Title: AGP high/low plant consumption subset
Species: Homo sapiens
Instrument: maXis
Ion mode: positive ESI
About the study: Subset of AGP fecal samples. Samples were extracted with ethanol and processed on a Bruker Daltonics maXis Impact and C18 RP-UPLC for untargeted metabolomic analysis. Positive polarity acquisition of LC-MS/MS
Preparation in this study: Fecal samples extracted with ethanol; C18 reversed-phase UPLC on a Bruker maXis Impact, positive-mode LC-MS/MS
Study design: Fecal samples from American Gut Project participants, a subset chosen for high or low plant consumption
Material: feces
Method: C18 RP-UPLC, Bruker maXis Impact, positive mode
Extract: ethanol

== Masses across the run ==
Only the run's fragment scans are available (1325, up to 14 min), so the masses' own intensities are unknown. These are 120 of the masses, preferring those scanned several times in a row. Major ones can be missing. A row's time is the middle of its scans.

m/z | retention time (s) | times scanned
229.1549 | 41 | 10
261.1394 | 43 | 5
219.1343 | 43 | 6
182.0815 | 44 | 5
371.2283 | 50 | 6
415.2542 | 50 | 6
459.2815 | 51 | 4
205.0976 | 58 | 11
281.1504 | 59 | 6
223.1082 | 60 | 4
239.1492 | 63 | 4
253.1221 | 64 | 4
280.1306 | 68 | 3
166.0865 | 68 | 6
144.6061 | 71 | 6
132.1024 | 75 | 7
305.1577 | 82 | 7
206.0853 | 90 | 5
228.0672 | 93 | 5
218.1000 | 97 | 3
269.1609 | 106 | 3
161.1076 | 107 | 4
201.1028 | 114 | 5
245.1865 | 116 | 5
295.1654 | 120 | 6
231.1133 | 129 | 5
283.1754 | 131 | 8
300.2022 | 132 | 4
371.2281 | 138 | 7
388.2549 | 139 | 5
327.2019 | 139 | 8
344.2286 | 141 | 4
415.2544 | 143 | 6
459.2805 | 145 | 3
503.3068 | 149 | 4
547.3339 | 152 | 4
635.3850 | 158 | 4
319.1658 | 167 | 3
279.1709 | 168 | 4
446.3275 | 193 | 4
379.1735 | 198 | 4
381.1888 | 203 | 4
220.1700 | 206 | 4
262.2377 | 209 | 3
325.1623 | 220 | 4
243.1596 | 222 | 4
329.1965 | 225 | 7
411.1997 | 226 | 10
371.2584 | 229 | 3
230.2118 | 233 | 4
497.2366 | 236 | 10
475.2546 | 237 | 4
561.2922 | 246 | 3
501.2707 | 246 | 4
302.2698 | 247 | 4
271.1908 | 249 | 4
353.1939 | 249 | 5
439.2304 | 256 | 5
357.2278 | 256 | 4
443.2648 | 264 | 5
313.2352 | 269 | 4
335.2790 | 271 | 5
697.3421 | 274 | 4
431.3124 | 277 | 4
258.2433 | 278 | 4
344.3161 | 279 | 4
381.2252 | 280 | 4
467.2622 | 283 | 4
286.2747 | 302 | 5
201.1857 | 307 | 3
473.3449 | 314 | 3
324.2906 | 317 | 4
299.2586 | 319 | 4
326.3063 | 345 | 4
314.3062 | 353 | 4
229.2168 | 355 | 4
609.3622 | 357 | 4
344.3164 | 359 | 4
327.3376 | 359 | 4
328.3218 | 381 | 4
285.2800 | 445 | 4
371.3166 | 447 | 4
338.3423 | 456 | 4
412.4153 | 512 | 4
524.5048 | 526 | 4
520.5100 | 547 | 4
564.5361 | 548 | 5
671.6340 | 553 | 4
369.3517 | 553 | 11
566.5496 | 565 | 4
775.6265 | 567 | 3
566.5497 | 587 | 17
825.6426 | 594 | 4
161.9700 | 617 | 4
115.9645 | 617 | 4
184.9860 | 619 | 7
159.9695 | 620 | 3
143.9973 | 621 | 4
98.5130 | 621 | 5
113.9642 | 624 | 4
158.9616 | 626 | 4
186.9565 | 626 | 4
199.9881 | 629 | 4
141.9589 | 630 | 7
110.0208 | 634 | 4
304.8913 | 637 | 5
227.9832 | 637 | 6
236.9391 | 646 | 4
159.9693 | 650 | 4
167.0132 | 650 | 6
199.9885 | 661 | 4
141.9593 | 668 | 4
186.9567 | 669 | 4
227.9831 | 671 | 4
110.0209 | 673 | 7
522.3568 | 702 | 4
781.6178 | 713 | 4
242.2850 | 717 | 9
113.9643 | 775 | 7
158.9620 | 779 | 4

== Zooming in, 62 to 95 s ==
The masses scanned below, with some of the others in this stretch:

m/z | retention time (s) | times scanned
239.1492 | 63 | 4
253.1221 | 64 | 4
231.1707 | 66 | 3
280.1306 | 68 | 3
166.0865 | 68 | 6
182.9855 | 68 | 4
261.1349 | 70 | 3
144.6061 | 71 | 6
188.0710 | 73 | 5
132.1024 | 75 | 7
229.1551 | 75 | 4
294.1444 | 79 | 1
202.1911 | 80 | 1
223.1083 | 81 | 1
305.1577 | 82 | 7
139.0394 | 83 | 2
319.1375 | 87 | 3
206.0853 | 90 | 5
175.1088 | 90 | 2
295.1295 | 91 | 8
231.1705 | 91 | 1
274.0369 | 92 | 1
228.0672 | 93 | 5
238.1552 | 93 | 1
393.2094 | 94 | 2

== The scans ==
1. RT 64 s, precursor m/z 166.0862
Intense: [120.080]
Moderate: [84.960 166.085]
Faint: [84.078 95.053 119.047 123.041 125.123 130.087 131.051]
Likely formula C9H11NO2 ([M+H]+, ion C9H12NO2+). Confidence 0.92.
Candidates, with the chance of each:
- Cinnamic acid, O=C(O)C=Cc1ccccc1 as [M+NH4]+ (13%)
- Phenylalanine, NC(Cc1ccccc1)C(=O)O as [M+H]+ (8%)
- other (79%)
Annotated peaks:
- m/z 120.080 C8H10N+
- m/z 166.085 precursor

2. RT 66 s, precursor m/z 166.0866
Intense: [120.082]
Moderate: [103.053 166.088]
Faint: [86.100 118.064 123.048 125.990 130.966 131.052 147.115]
The ion is C9H12NO2+. Confidence 1.00.
Candidates, with the chance of each:
- Cinnamic acid, O=C(O)C=Cc1ccccc1 as [M+NH4]+ (23%)
- Phenylalanine, NC(Cc1ccccc1)C(=O)O as [M+H]+ (18%)
- other (59%)
Annotated peaks:
- m/z 120.082 C8H10N+
- m/z 166.088 precursor

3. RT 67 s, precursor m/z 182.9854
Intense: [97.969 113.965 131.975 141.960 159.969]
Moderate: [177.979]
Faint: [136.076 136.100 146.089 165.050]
Reads as inorganic or metal-containing ion. Confidence 0.80.

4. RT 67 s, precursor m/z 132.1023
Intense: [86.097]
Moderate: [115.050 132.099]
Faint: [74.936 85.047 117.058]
Likely formula C6H13NO2 ([M+H]+, ion C6H14NO2+). Confidence 0.89.
Candidates for C6H13NO2 [M+H]+, with the chance of each:
- Isoleucine, CCC(C)C(N)C(=O)O (27%)
- Leucine, CC(C)CC(N)C(=O)O (4%)
- other (69%)
Annotated peaks:
- m/z 86.097 C5H12N+

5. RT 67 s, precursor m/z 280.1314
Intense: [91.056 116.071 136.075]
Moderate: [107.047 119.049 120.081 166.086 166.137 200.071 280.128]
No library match. No confident formula. By mass alone: 120.081 C8H10N+, 116.071 C5H10NO2+. Often a marker: 120.081 (phenylalanine immonium); isomers are possible.

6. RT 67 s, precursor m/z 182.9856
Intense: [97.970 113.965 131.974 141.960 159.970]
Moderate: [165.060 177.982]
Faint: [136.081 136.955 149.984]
Reads as inorganic or metal-containing ion. Confidence 0.80.

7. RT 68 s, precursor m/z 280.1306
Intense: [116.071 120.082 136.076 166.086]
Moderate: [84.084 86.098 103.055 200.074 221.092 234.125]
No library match. No confident formula. Precursor loses CH2O2 to 234.125. By mass alone: 136.076 C8H10NO+, 116.071 C5H10NO2+, 103.055 C8H7+. Often a marker: 136.076 (tyrosine immonium); isomers are possible.

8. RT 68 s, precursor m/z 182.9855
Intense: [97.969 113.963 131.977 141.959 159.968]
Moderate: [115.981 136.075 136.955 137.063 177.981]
Reads as inorganic or metal-containing ion. Confidence 0.80.

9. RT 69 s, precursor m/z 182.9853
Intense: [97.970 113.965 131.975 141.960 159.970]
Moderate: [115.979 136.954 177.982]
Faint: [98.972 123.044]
Reads as inorganic or metal-containing ion. Confidence 0.80.

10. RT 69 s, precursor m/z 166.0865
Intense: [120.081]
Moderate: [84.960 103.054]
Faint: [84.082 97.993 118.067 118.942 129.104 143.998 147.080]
The ion is C9H12NO2+. This scan alone may not settle the call. Confidence 0.98.
Candidates, with the chance of each:
- Cinnamic acid, O=C(O)C=Cc1ccccc1 as [M+NH4]+ (20%)
- Phenylalanine, NC(Cc1ccccc1)C(=O)O as [M+H]+ (16%)
- other (64%)
Annotated peaks:
- m/z 103.054 C8H7+
- m/z 120.081 C8H10N+

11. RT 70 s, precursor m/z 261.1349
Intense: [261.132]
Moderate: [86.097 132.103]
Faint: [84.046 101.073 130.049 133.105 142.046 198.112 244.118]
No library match. No confident formula. By mass alone: 86.097 C5H12N+. Often a marker: 86.097 (leucine or isoleucine immonium); isomers are possible.

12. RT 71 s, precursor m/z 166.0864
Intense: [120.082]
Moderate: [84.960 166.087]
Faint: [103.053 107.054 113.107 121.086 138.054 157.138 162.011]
Likely formula C9H11NO2 ([M+H]+, ion C9H12NO2+). This scan alone may not settle the call. Confidence 0.84.
Candidates for C9H8O2 [M+NH4]+, with the chance of each:
- Cinnamic acid, O=C(O)C=Cc1ccccc1 (18%)
- other (82%)
Annotated peaks:
- m/z 120.082 C8H10N+
- m/z 138.054 C7H8NO2+
- m/z 166.087 precursor

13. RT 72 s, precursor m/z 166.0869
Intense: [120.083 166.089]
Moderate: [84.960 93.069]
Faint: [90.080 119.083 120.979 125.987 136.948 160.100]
The ion is C9H12NO2+.

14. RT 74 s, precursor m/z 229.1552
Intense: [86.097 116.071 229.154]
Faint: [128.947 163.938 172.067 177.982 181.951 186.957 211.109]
Likely formula C11H20N2O3 ([M+H]+, ion C11H21N2O3+). Confidence 0.97. Likely class: Carboxylic acids and derivatives.
Candidates for C11H20N2O3 [M+H]+, with the chance of each:
- H-Ile-Pro-OH, CCC(C)C(N)C(=O)N1CCCC1C(=O)O (17%)
- Leucylproline, CC(C)CC(N)C(=O)N1CCCC1C(=O)O (8%)
- other (75%)
Annotated peaks:
- m/z 86.097 C5H12N+
- m/z 116.071 C5H10NO2+
- m/z 229.154 precursor

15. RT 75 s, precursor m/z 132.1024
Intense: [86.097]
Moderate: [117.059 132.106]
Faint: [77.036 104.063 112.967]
Likely formula C6H13NO2 ([M+H]+, ion C6H14NO2+). Confidence 0.88. Likely class: Carboxylic acids and derivatives.
Candidates for C6H13NO2 [M+H]+, with the chance of each:
- Isoleucine, CCC(C)C(N)C(=O)O (27%)
- Leucine, CC(C)CC(N)C(=O)O (5%)
- other (68%)
Annotated peaks:
- m/z 86.097 C5H12N+

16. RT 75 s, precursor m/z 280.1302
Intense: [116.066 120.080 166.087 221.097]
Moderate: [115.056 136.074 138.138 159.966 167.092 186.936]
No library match. No confident formula.

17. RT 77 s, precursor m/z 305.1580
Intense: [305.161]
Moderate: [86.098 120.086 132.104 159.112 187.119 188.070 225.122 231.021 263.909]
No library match. No confident formula.

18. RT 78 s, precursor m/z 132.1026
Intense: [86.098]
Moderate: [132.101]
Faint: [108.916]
Best ion formula, uncertain: C6H14NO2+. This scan alone may not settle the call. Confidence 0.84.
Candidates for C6H13NO2 [M+H]+, with the chance of each:
- Isoleucine, CCC(C)C(N)C(=O)O (20%)
- Leucine, CC(C)CC(N)C(=O)O (3%)
- other (77%)
Annotated peaks:
- m/z 86.098 C5H12N+
- m/z 132.101 precursor

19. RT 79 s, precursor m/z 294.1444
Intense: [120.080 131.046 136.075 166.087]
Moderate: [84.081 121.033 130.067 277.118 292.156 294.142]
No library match. No confident formula. Precursor loses NH3 to 277.118. By mass alone: 84.081 C5H10N+. Often a marker: 84.081 (lysine or pipecolate immonium); isomers are possible.

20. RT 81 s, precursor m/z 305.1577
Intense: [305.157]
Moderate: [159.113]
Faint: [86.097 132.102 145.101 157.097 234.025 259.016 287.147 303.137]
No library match. No confident formula. Precursor loses H2O to 287.147. By mass alone: 159.113 C7H15N2O2+, 157.097 C7H13N2O2+, 145.101 C11H13+, 132.102 C6H14NO2+, 86.097 C5H12N+. Often a marker: 86.097 (leucine or isoleucine immonium); isomers are possible.

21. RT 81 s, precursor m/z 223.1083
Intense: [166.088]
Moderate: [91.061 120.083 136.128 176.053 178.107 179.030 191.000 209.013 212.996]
Best ion formula, uncertain: C11H15N2O3+. Much of the strong signal is not assigned to this ion.

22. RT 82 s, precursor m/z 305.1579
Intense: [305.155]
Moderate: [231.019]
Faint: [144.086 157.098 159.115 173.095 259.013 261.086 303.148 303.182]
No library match. No confident formula. By mass alone: 157.098 C7H13N2O2+.

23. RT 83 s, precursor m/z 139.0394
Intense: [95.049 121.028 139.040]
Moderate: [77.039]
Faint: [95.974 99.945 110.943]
The ion is C7H7O3+. Confidence 0.92.
Annotated peaks:
- m/z 77.039 C6H5+
- m/z 95.049 C6H7O+
- m/z 121.028 C7H5O2+
- m/z 139.040 precursor

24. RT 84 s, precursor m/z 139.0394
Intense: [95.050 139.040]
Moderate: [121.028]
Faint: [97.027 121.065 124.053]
Likely formula C7H6O3 ([M+H]+, ion C7H7O3+). This scan alone may not settle the call. Confidence 0.79.
Candidates for C7H6O3 [M+H]+, with the chance of each:
- 3-hydroxybenzoic acid, O=C(O)c1cccc(O)c1 (13%)
- 4-Hydroxybenzoic acid, O=C(O)c1ccc(O)cc1 (3%)
- other (84%)
Annotated peaks:
- m/z 95.050 C6H7O+
- m/z 121.028 C7H5O2+
- m/z 139.040 precursor

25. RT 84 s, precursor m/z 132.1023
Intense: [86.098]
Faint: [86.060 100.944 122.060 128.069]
The ion is C6H14NO2+.

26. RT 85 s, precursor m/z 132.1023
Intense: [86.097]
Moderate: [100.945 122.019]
Likely formula C6H13NO2 ([M+H]+, ion C6H14NO2+). This scan alone may not settle the call. Confidence 0.90.
Candidates for C6H13NO2 [M+H]+, with the chance of each:
- Leucine, CC(C)CC(N)C(=O)O (10%)
- Isoleucine, CCC(C)C(N)C(=O)O (4%)
- other (86%)
Annotated peaks:
- m/z 86.097 C5H12N+

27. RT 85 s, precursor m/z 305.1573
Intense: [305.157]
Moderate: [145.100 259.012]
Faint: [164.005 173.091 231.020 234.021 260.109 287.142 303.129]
Best ion formula, uncertain: C12H26NaO7+. This ion alone may not settle the call.

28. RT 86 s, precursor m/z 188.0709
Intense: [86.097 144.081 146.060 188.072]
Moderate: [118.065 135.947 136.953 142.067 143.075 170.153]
The ion is C11H10NO2+.

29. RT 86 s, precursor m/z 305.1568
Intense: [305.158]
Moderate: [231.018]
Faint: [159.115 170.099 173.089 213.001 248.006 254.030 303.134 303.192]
Best ion formula, uncertain: C12H26NaO7+. This ion alone may not settle the call.

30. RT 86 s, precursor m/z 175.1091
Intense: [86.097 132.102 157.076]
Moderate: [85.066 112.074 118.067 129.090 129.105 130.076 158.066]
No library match. No confident formula. By mass alone: 132.102 C6H14NO2+, 86.097 C5H12N+. Often a marker: 86.097 (leucine or isoleucine immonium); isomers are possible.

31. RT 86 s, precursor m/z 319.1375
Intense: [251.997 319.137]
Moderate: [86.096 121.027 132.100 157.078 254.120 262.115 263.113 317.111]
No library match. No confident formula. By mass alone: 86.096 C5H12N+. Often a marker: 86.096 (leucine or isoleucine immonium); isomers are possible.

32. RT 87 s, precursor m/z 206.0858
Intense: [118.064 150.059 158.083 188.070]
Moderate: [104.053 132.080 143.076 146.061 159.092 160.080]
Best ion formula, uncertain: C8H16NO3S+. This scan alone may not settle the call.

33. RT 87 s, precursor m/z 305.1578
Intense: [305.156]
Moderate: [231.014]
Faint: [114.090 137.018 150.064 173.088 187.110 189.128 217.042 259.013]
Best ion formula, uncertain: C12H26NaO7+. This ion alone may not settle the call.

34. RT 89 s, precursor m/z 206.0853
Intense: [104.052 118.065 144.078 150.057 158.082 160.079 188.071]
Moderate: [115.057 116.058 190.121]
Likely formula C8H15NO3S ([M+H]+, ion C8H16NO3S+).

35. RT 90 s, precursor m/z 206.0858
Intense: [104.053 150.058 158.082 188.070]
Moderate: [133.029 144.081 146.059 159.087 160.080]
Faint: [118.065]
Tentatively N-propanoyl-methionine, CCC(=O)NC(CCSC)C(=O)O or a related isomer (C8H15NO3S, [M+H]+). This scan alone may not settle the call. Confidence 0.69.
Candidates for C8H15NO3S [M+H]+, with the chance of each:
- N-propanoyl-methionine, CCC(=O)NC(CCSC)C(=O)O (40%)
- other (60%)
Annotated peaks:
- m/z 104.053 C4H10NS+
- m/z 118.065 C8H8N+
- m/z 150.058 C5H12NO2S+
- m/z 158.082 C7H12NO3+
- m/z 160.080 C7H14NOS+

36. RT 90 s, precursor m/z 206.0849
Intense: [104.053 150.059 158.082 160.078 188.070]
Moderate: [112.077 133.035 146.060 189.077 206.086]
Tentatively N-propanoyl-methionine, CCC(=O)NC(CCSC)C(=O)O or a related isomer (C8H15NO3S, [M+H]+). This scan alone may not settle the call. Confidence 0.69.
Candidates for C8H15NO3S [M+H]+, with the chance of each:
- N-propanoyl-methionine, CCC(=O)NC(CCSC)C(=O)O (40%)
- other (60%)
Annotated peaks:
- m/z 104.053 C4H10NS+
- m/z 150.059 C5H12NO2S+
- m/z 158.082 C7H12NO3+
- m/z 206.086 precursor

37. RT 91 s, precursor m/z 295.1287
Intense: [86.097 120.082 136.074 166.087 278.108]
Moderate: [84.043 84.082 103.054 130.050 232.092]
[M+H]+ of C14H18N2O5; best candidate, uncertain: Glutamylphenylalanine, NC(CCC(=O)NC(Cc1ccccc1)C(=O)O)C(=O)O. Confidence 0.56.
Candidates for C14H18N2O5 [M+H]+, with the chance of each:
- Glutamylphenylalanine, NC(CCC(=O)NC(Cc1ccccc1)C(=O)O)C(=O)O (56%)
- other (44%)
Annotated peaks:
- m/z 86.097 C5H12N+
- m/z 103.054 C8H7+
- m/z 120.082 C8H10N+
- m/z 130.050 C5H8NO3+
- m/z 166.087 C9H12NO2+

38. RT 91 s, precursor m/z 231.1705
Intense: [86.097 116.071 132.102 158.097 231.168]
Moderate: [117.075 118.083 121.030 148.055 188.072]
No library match. Ranked ion formulas (unconfirmed): C11H23N2O3+, score 0.11. By mass alone: 132.102 C6H14NO2+, 116.071 C5H10NO2+, 86.097 C5H12N+. Often a marker: 86.097 (leucine or isoleucine immonium); isomers are possible.

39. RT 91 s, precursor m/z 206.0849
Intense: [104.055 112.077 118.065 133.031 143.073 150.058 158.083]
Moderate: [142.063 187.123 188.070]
The ion is C8H16NO3S+.

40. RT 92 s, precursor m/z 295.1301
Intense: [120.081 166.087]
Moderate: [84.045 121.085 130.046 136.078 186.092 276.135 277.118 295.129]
[M+H]+ of C14H18N2O5; best candidate, uncertain: Glutamylphenylalanine, NC(CCC(=O)NC(Cc1ccccc1)C(=O)O)C(=O)O. Confidence 0.56.
Candidates for C14H18N2O5 [M+H]+, with the chance of each:
- Glutamylphenylalanine, NC(CCC(=O)NC(Cc1ccccc1)C(=O)O)C(=O)O (56%)
- other (44%)
Annotated peaks:
- m/z 84.045 C4H6NO+
- m/z 120.081 C8H10N+
- m/z 166.087 C9H12NO2+
- m/z 186.092 C12H12NO+
- m/z 277.118 C14H17N2O4+
- m/z 295.129 precursor

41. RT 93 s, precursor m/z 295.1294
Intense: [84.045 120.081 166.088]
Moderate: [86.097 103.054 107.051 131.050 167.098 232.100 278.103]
[M+H]+ of C14H18N2O5; best candidate, uncertain: Glutamylphenylalanine, NC(CCC(=O)NC(Cc1ccccc1)C(=O)O)C(=O)O. Confidence 0.56.
Candidates for C14H18N2O5 [M+H]+, with the chance of each:
- Glutamylphenylalanine, NC(CCC(=O)NC(Cc1ccccc1)C(=O)O)C(=O)O (56%)
- other (44%)
Annotated peaks:
- m/z 84.045 C4H6NO+
- m/z 86.097 C5H12N+
- m/z 103.054 C8H7+
- m/z 120.081 C8H10N+
- m/z 278.103 C14H16NO5+

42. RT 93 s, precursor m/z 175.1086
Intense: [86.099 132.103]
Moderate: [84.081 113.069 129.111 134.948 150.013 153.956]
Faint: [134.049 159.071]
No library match. No confident formula. Precursor loses HNCO to 132.103. By mass alone: 132.103 C6H14NO2+, 84.081 C5H10N+. Often a marker: 84.081 (lysine or pipecolate immonium); isomers are possible.

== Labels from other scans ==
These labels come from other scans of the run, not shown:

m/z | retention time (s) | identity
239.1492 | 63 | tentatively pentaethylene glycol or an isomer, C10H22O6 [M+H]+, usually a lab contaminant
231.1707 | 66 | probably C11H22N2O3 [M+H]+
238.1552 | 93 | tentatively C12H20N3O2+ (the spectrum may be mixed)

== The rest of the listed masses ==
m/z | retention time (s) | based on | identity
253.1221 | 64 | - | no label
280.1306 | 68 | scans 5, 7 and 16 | no label
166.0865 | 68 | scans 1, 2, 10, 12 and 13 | probably C9H11NO2 [M+H]+
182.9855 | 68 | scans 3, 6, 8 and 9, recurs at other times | probably an inorganic or metal-containing ion (perhaps background, or a peak's tail)
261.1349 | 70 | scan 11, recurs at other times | no label (perhaps background, or a peak's tail)
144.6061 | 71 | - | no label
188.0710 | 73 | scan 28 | probably C11H10NO2+
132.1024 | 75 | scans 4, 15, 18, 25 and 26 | probably C6H13NO2 [M+H]+
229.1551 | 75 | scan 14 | probably C11H20N2O3 [M+H]+
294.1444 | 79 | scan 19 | no label
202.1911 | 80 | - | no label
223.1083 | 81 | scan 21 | tentatively C11H15N2O3+ (the spectrum may be mixed)
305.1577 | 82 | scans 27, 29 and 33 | tentatively C12H26NaO7+
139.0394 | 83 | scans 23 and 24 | probably C7H6O3 [M+H]+
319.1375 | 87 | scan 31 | no label
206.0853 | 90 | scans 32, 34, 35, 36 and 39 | tentatively N-propanoyl-methionine or an isomer, C8H15NO3S [M+H]+
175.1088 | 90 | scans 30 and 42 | no label
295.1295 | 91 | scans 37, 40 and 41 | tentatively Glutamylphenylalanine, C14H18N2O5 [M+H]+
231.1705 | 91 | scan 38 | no label
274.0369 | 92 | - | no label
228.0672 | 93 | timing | probably [M+Na]+ of the molecule that gives 206.0853 (tentatively N-propanoyl-methionine or an isomer)
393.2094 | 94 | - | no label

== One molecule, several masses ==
- At 90 s, 2 masses probably come from one molecule, tentatively N-propanoyl-methionine or an isomer (C8H15NO3S): 206.0853 [M+H]+ and 228.0672 [M+Na]+.